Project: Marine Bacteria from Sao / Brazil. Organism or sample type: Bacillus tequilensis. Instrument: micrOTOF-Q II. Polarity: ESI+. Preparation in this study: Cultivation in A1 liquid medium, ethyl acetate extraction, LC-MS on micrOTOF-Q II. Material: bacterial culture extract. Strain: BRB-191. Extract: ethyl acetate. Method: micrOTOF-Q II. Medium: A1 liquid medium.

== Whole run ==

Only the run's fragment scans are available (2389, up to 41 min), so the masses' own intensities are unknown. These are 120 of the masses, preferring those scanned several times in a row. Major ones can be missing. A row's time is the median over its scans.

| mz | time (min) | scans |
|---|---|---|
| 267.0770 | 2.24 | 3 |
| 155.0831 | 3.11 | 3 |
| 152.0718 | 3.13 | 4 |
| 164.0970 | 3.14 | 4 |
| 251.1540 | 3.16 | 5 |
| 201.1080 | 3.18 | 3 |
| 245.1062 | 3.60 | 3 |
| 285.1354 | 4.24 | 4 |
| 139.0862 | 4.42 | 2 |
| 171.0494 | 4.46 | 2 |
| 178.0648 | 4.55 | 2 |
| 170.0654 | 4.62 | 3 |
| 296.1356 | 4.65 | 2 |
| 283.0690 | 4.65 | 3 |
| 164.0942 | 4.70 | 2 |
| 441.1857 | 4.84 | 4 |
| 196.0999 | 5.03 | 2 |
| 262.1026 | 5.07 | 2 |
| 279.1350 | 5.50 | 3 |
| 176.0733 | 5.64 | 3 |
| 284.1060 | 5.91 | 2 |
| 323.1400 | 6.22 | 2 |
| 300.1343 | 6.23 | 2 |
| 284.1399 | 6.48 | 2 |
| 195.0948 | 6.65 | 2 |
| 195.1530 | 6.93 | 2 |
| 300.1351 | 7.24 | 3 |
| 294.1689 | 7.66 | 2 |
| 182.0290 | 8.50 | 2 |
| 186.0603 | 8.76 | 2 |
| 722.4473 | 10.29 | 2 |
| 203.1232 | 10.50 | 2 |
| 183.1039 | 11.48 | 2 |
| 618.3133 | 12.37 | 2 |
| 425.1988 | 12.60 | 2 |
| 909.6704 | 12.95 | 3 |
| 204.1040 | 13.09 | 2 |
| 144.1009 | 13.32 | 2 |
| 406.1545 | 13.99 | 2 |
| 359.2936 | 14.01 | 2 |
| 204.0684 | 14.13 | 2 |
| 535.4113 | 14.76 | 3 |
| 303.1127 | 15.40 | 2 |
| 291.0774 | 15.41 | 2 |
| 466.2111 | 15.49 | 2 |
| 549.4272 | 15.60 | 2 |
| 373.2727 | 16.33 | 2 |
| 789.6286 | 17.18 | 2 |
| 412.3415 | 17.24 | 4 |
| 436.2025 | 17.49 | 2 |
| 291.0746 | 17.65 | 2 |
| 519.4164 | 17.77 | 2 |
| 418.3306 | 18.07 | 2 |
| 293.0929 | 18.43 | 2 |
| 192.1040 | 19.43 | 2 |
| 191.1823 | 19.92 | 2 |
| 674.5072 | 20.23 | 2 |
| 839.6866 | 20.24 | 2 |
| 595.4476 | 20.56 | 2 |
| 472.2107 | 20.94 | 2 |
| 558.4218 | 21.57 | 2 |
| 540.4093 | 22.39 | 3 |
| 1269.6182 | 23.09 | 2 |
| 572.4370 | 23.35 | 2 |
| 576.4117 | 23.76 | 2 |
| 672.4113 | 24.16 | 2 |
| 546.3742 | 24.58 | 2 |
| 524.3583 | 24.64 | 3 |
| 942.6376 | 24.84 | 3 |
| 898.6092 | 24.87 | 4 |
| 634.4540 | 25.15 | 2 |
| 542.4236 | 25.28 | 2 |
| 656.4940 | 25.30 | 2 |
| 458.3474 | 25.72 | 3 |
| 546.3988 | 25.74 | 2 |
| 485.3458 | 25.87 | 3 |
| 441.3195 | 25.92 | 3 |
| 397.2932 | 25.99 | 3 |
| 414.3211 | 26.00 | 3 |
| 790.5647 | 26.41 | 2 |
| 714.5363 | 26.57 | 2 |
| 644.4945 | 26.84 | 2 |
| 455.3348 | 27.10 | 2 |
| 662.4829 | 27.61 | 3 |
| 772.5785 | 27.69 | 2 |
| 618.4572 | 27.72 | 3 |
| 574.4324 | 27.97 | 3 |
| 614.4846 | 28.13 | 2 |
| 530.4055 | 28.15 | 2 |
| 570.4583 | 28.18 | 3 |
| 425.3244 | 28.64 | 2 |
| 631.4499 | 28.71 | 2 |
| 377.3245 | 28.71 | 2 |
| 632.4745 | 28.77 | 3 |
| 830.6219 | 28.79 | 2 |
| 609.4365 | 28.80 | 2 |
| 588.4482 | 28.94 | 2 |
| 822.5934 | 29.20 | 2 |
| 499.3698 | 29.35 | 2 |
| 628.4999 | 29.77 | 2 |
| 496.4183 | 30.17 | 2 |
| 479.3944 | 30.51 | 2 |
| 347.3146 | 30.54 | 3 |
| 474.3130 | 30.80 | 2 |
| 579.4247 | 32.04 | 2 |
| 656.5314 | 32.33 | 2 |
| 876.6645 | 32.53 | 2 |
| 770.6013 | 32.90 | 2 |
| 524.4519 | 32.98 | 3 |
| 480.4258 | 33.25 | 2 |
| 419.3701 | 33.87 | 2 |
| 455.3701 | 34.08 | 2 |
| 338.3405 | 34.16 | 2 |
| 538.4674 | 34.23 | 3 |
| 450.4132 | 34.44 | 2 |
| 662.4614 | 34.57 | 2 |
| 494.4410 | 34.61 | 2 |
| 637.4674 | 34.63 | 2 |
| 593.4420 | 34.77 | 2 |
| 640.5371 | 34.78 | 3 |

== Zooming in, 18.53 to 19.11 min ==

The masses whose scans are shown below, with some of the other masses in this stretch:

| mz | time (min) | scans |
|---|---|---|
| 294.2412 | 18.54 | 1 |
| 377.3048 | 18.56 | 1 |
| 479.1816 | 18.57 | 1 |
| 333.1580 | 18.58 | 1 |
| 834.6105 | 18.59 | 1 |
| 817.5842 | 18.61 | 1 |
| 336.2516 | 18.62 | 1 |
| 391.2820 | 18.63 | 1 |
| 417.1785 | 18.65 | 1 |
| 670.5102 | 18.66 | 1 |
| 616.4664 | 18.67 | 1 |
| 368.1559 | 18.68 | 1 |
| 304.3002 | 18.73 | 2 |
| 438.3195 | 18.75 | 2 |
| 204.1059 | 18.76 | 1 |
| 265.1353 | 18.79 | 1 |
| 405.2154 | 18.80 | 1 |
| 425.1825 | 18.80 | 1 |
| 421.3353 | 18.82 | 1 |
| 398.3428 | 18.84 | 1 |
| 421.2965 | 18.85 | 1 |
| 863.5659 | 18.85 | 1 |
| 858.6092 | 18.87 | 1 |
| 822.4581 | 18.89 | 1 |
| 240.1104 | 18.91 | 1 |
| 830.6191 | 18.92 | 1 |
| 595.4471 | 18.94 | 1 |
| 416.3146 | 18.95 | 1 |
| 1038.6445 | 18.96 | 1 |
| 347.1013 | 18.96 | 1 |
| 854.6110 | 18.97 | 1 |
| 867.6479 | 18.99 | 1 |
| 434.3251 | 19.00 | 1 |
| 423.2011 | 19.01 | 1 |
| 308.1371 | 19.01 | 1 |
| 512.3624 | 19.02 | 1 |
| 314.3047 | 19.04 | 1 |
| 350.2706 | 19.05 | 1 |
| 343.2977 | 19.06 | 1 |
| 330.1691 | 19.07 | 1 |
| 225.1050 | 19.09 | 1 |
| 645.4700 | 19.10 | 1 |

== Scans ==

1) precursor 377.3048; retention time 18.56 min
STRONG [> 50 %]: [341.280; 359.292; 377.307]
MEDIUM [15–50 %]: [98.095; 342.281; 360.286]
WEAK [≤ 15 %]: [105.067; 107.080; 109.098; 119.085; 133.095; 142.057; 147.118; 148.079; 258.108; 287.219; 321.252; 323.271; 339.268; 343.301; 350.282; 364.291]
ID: Ion C24H41O3+, likely [M+H]+ of C24H40O3; structure open.
Peak assignments: m/z 119.085 C9H11+; m/z 323.271 C24H35+ loss of 3 H2O; m/z 341.280 C24H37O+ loss of 2 H2O; m/z 359.292 C24H39O2+ loss of H2O; m/z 377.307 C24H41O3+ precursor

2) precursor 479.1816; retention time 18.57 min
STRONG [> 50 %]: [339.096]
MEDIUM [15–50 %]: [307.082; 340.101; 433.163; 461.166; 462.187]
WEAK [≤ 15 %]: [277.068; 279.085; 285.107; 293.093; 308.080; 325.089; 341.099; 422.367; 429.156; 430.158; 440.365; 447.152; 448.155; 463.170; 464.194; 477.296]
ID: Precursor loses H2O to 461.166, CH4O to 447.152.

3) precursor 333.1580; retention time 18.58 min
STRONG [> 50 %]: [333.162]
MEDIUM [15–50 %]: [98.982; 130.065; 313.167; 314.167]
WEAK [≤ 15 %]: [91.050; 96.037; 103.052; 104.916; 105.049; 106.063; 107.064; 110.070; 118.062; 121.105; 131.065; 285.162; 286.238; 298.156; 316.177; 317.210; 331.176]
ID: Small ions: 130.065 C9H8N+. Often a marker: 130.065 (indole methylene); isomers are possible.

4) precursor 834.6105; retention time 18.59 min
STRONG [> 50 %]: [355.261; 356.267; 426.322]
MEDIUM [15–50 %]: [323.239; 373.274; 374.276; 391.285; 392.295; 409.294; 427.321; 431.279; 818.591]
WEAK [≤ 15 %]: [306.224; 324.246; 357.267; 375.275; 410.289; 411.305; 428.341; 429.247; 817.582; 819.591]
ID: The ion is C48H84NO10+. Class: Steroids and steroid derivatives.
Peak assignments: m/z 306.224 C15H32NO5+; m/z 323.239 C16H35O6+; m/z 355.261 C24H35O2+; m/z 373.274 C24H37O3+; m/z 391.285 C24H39O4+; m/z 409.294 C24H41O5+; m/z 410.289 C23H40NO5+; m/z 426.322 C24H44NO5+; m/z 427.321 C28H43O3+; m/z 429.247 C22H37O8+; m/z 431.279 C26H39O5+; m/z 817.582 C48H81O10+ loss of NH3

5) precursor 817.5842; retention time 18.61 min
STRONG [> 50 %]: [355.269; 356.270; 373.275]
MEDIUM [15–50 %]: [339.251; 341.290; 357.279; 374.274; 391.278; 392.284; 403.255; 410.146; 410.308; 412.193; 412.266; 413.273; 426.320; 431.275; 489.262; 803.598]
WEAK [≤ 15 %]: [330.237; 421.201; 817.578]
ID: Tentative composition C48H81O10+.

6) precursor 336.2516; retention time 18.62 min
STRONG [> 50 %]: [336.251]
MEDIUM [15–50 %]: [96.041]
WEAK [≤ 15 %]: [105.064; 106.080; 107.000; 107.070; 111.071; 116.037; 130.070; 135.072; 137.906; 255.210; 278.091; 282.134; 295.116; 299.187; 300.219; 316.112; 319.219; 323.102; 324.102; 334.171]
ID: Small ions: 107.070 C4H11O3+, 105.064 C3H9N2O2+.

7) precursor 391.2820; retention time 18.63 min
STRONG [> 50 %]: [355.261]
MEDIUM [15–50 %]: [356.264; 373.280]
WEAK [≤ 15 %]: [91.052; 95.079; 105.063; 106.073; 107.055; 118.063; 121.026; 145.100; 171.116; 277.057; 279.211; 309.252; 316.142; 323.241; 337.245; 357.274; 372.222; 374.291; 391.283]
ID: Tentative composition C24H39O4+. This spectrum alone may not be enough to confirm it.
Peak assignments: m/z 145.100 C11H13+; m/z 171.116 C13H15+; m/z 279.211 C21H27+; m/z 355.261 C24H35O2+ loss of 2 H2O; m/z 391.283 C24H39O4+ precursor

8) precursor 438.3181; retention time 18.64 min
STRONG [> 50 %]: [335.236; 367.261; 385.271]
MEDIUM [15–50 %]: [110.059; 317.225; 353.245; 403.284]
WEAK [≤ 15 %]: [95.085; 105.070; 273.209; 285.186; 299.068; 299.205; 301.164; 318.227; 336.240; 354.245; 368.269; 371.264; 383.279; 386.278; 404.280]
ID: The ion is C25H44NO5+.
Peak assignments: m/z 95.085 C7H11+; m/z 105.070 C8H9+; m/z 335.236 C24H31O+; m/z 353.245 C24H33O2+; m/z 367.261 C25H35O2+; m/z 383.279 C22H39O5+ loss of C3H5N; m/z 385.271 C25H37O3+ loss of 2 H2O + NH3; m/z 403.284 C25H39O4+ loss of H2O + NH3; m/z 404.280 C24H38NO4+

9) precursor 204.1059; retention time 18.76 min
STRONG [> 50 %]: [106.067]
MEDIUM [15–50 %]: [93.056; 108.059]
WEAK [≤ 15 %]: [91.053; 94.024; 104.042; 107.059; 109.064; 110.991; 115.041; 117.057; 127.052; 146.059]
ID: Candidate ion formulas, none certain: C9H18NO2S+, score 0.21.

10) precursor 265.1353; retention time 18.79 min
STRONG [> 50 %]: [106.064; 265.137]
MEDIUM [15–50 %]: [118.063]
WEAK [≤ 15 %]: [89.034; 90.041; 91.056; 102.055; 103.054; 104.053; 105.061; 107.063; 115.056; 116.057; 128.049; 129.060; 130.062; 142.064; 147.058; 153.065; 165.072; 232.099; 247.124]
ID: Candidate ion formulas, none certain: C17H17N2O+, score 0.52; C14H21N2OS+, score 0.29. Top candidate: [M+H]+ of C17H16N2O. Under C17H17N2O+: peaks explained: 247.124 C17H15N2+, 142.064 C10H8N+, 128.049 C9H6N+, 118.063 C8H8N+, 106.064 C7H8N+.

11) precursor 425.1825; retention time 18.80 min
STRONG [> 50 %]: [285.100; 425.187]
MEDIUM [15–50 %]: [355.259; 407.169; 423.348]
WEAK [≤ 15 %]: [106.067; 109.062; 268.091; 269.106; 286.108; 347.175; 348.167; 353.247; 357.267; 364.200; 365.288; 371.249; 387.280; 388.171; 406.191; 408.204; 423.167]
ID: Precursor loses H2O to 407.169. Candidate ion formulas, none certain: C20H30N2O6P+, score 0.35; C22H25N4O5+, score 0.13.

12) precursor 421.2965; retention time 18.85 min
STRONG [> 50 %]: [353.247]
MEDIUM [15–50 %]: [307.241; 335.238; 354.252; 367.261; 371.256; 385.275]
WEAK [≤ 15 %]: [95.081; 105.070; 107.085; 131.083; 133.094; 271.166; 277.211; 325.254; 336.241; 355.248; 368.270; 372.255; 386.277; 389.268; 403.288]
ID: The ion is C25H41O5+. Class: Steroids and steroid derivatives.
Peak assignments: m/z 105.070 C8H9+; m/z 107.085 C8H11+; m/z 307.241 C23H31+; m/z 325.254 C23H33O+; m/z 335.238 C24H31O+; m/z 353.247 C24H33O2+; m/z 355.248 C20H35O5+ loss of C5H6; m/z 367.261 C25H35O2+ loss of 3 H2O; m/z 371.256 C24H35O3+; m/z 385.275 C25H37O3+ loss of 2 H2O; m/z 389.268 C24H37O4+ loss of CH4O

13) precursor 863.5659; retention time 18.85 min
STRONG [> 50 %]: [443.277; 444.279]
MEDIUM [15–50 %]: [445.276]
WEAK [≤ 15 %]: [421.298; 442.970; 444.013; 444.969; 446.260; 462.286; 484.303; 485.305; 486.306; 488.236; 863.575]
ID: Tentative composition C50H80NaO10+.

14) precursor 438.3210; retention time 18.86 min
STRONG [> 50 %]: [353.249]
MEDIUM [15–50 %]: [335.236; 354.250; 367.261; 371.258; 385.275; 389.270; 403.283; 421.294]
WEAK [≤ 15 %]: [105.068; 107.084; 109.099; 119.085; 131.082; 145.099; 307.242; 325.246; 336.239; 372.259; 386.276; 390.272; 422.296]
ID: [M+NH4]+ of C25H40O5; a weak lead is COC(=O)CCC(C)C1CCC2C3C(O)CC4CC(O)CCC4(C)C3CC(=O)C12C or something close to it. Class: Steroids and steroid derivatives.
Ranked candidates for C25H40O5 [M+NH4]+: COC(=O)CCC(C)C1CCC2C3C(O)CC4CC(O)CCC4(C)C3CC(=O)C12C (0.18); COC(=O)CCC(C)C1CCC2C3CCC4CC(O)CCC4(C)C3C(=O)C(O)C12C (0.06); not listed (0.76)
Peak assignments: m/z 105.068 C8H9+; m/z 107.084 C8H11+; m/z 109.099 C8H13+; m/z 119.085 C9H11+; m/z 145.099 C11H13+; m/z 307.242 C23H31+; m/z 335.236 C24H31O+; m/z 353.249 C24H33O2+; m/z 367.261 C25H35O2+; m/z 371.258 C24H35O3+; m/z 385.275 C25H37O3+ loss of 2 H2O + NH3; m/z 389.270 C24H37O4+; m/z 403.283 C25H39O4+ loss of H2O + NH3; m/z 421.294 C25H41O5+ loss of NH3

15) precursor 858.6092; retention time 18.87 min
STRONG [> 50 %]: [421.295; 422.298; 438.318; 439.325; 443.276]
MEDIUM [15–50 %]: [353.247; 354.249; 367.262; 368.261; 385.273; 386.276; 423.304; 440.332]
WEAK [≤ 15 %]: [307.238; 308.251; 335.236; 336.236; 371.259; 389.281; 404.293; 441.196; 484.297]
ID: [2M+NH4]+ of C25H40O5; a weak lead is COC(=O)CCC(C)C1CCC2C3C(O)CC4CC(O)CCC4(C)C3CC(=O)C12C or something close to it. Another ion of the same compound would help confirm this.
Peak assignments: m/z 307.238 C23H31+; m/z 335.236 C24H31O+; m/z 336.236 C16H34NO6+; m/z 353.247 C24H33O2+; m/z 354.249 C16H36NO7+; m/z 367.262 C25H35O2+; m/z 368.261 C17H38NO7+; m/z 385.273 C25H37O3+; m/z 389.281 C28H37O+; m/z 404.293 C28H38NO+; m/z 438.318 C25H44NO5+; m/z 439.325 C22H47O8+

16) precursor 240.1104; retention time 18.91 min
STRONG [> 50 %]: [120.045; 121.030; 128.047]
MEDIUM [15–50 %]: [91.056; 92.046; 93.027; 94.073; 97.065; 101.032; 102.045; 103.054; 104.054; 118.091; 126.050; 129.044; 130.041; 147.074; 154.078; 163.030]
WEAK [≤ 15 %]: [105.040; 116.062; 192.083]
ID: Small ions: 147.074 C5H11N2O3+.

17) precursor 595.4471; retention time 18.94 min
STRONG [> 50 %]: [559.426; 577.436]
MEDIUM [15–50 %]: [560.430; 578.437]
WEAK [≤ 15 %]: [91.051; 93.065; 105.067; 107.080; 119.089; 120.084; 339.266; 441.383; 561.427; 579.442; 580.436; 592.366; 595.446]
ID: Ion C37H59N2O4+, likely [M+H]+ of C37H58N2O4; structure open. Class: Steroids and steroid derivatives.
Ranked candidates for C37H58N2O4 [M+H]+: CC(CCC(=O)NCCCCCNC(=O)Cc1ccccc1)C1CCC2C3CCC4CC(O)CCC4(C)C3CC(O)C12C (in silico) (0.14); not listed (0.86)
Peak assignments: m/z 559.426 C37H55N2O2+ loss of 2 H2O; m/z 577.436 C37H57N2O3+ loss of H2O; m/z 595.446 C37H59N2O4+ precursor

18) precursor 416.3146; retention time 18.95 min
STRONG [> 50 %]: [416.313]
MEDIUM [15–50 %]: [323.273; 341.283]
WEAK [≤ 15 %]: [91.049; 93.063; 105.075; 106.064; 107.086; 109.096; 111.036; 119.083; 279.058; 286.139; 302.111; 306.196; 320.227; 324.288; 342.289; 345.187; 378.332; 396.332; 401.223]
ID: Tentative composition C26H42NO3+. Class: Steroids and steroid derivatives.
Ranked candidates for C26H43NO4 [M+H-H2O]+: Glycolithocholic acid, CC(CCC(=O)NCC(=O)O)C1CCC2C3CCC4CC(O)CCC4(C)C3CCC12C (0.25); not listed (0.75)
Peak assignments: m/z 106.064 C7H8N+; m/z 107.086 C8H11+; m/z 323.273 C24H35+ loss of C2H7NO3; m/z 324.288 C20H38NO2+ loss of C6H4O; m/z 341.283 C24H37O+ loss of C2H5NO2; m/z 416.313 C26H42NO3+ precursor

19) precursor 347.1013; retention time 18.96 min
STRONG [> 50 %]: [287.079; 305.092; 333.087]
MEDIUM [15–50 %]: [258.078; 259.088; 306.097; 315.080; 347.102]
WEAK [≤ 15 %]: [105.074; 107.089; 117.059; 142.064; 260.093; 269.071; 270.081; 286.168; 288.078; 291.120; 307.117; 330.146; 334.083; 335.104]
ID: Ion C20H15N2O4+, likely [M+H]+ of C20H14N2O4; structure open.
Ranked candidates for C20H14N2O4 [M+H]+: COC(=O)c1cc2c([nH]c3ccccc32)c(-c2ccc3c(c2)OCO3)n1 (0.45); COC(=O)c1cc(-c2nc(C=O)cc3c2[nH]c2ccccc23)ccc1O (0.05); not listed (0.50)
Peak assignments: m/z 259.088 C17H11N2O+ loss of C3H4O3; m/z 287.079 C18H11N2O2+ loss of C2H4O2; m/z 305.092 C18H13N2O3+ loss of C2H2O; m/z 333.087 C19H13N2O4+ loss of CH2; m/z 347.102 C20H15N2O4+ precursor

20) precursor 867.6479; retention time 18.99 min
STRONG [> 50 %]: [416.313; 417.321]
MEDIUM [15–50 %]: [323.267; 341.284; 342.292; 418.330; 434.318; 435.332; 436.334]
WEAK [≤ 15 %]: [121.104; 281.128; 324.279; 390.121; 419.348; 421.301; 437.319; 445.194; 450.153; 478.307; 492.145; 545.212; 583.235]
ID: The ion is C52H87N2O8+.
Peak assignments: m/z 281.128 C17H17N2O2+; m/z 323.267 C19H35N2O2+; m/z 341.284 C24H37O+; m/z 416.313 C26H42NO3+; m/z 418.330 C26H44NO3+

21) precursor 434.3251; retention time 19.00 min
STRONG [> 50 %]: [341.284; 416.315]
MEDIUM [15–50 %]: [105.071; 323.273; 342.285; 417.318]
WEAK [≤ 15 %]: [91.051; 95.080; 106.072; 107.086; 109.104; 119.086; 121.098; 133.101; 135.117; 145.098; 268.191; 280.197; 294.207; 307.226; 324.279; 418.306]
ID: The ion is C26H44NO4+. Class: Steroids and steroid derivatives.
Peak assignments: m/z 105.071 C8H9+; m/z 107.086 C8H11+; m/z 119.086 C9H11+; m/z 135.117 C10H15+; m/z 294.207 C17H28NO3+; m/z 323.273 C24H35+; m/z 341.284 C24H37O+ loss of C2H7NO3; m/z 416.315 C26H42NO3+ loss of H2O

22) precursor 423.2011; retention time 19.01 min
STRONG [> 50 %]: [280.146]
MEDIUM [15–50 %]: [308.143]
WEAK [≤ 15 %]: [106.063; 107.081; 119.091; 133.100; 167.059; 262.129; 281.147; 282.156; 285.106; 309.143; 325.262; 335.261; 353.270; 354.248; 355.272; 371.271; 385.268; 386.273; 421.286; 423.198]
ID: Ion C23H27N4O4+, likely [M+H]+ of C23H26N4O4; structure open. Class: Carboxylic acids and derivatives.
Ranked candidates for C23H26N4O4 [M+H]+: CCC(C)C(NC(=O)c1cc2c(cn1)[nH]c1ccccc12)C(=O)N1CCCC1C(=O)O (0.18); CC(C)CC(NC(=O)c1cc2c(cn1)[nH]c1ccccc12)C(=O)N1CCCC1C(=O)O (0.15); not listed (0.67)
Peak assignments: m/z 167.059 C11H7N2+; m/z 280.146 C17H18N3O+; m/z 423.198 C23H27N4O4+ precursor

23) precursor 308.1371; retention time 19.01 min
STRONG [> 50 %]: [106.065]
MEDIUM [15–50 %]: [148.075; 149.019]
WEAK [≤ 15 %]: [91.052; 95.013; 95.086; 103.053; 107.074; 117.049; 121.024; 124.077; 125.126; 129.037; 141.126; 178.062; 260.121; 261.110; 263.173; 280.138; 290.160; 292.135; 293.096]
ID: Small ions: 124.077 C7H10NO+, 95.086 C7H11+.

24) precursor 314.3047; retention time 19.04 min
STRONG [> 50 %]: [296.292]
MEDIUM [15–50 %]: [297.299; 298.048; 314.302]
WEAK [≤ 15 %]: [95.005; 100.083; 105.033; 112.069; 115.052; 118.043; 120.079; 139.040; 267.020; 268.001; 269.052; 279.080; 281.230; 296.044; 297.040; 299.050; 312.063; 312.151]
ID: Ion C19H40NO2+, likely [M+H]+ of C19H39NO2; structure open.
Peak assignments: m/z 296.292 C19H38NO+ loss of H2O; m/z 314.302 C19H40NO2+ precursor

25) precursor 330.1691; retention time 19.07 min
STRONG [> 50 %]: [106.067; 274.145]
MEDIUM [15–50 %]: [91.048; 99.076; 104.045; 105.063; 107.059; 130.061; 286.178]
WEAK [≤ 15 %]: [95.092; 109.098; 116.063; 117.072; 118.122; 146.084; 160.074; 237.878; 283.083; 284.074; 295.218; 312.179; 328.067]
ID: Precursor loses CO2 to 286.178. Small ions: 118.122 C6H16NO+.

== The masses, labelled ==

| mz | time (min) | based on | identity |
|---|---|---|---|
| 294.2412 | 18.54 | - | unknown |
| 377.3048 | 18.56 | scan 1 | probably C24H40O3 [M+H]+ |
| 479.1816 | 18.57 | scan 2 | unknown |
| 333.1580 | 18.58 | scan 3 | unknown |
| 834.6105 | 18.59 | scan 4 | C48H84NO10+ |
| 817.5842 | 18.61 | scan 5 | tentatively C48H81O10+ |
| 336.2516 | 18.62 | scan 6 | unknown |
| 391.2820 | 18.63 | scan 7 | tentatively C24H39O4+ |
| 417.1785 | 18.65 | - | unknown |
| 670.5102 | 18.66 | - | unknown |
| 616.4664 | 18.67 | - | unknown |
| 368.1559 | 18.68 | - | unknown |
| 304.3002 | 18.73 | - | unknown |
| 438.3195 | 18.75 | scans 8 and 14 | tentatively COC(=O)CCC(C)C1CCC2C3C(O)CC4CC(O)CCC4(C)C3CC(=O)C12C or an isomer, C25H40O5 [M+NH4]+ |
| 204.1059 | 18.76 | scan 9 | unknown |
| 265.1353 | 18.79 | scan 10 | unknown |
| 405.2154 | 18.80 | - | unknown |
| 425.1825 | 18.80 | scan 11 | unknown |
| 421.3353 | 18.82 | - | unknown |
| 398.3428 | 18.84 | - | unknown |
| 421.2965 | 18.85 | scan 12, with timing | probably [M+H]+ of the molecule that gives 858.6092 (C25H40O5) |
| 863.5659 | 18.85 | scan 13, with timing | probably [2M+Na]+ of the molecule that gives 858.6092 (C25H40O5) |
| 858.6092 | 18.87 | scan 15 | tentatively COC(=O)CCC(C)C1CCC2C3C(O)CC4CC(O)CCC4(C)C3CC(=O)C12C or an isomer, C25H40O5 [2M+NH4]+ |
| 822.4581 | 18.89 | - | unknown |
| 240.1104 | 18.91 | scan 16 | unknown |
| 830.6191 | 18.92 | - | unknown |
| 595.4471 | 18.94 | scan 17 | probably C37H58N2O4 [M+H]+ |
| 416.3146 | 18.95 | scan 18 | tentatively C26H42NO3+ |
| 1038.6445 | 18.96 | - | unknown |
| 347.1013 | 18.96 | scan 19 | probably C20H14N2O4 [M+H]+ |
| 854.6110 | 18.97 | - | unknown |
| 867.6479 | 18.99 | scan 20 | C52H87N2O8+ |
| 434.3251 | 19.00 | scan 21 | C26H44NO4+ |
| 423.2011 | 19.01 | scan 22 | probably C23H26N4O4 [M+H]+ |
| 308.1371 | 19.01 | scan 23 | unknown |
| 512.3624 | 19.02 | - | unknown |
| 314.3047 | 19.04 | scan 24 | probably C19H39NO2 [M+H]+ |
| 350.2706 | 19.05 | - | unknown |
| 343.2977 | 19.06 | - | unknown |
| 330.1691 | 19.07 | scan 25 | unknown |
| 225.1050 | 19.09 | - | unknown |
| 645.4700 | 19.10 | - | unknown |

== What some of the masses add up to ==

- At 18.87 min, 3 masses probably come from one molecule, tentatively COC(=O)CCC(C)C1CCC2C3C(O)CC4CC(O)CCC4(C)C3CC(=O)C12C or an isomer (C25H40O5): 858.6092 [2M+NH4]+, 421.2965 [M+H]+ and 863.5659 [2M+Na]+.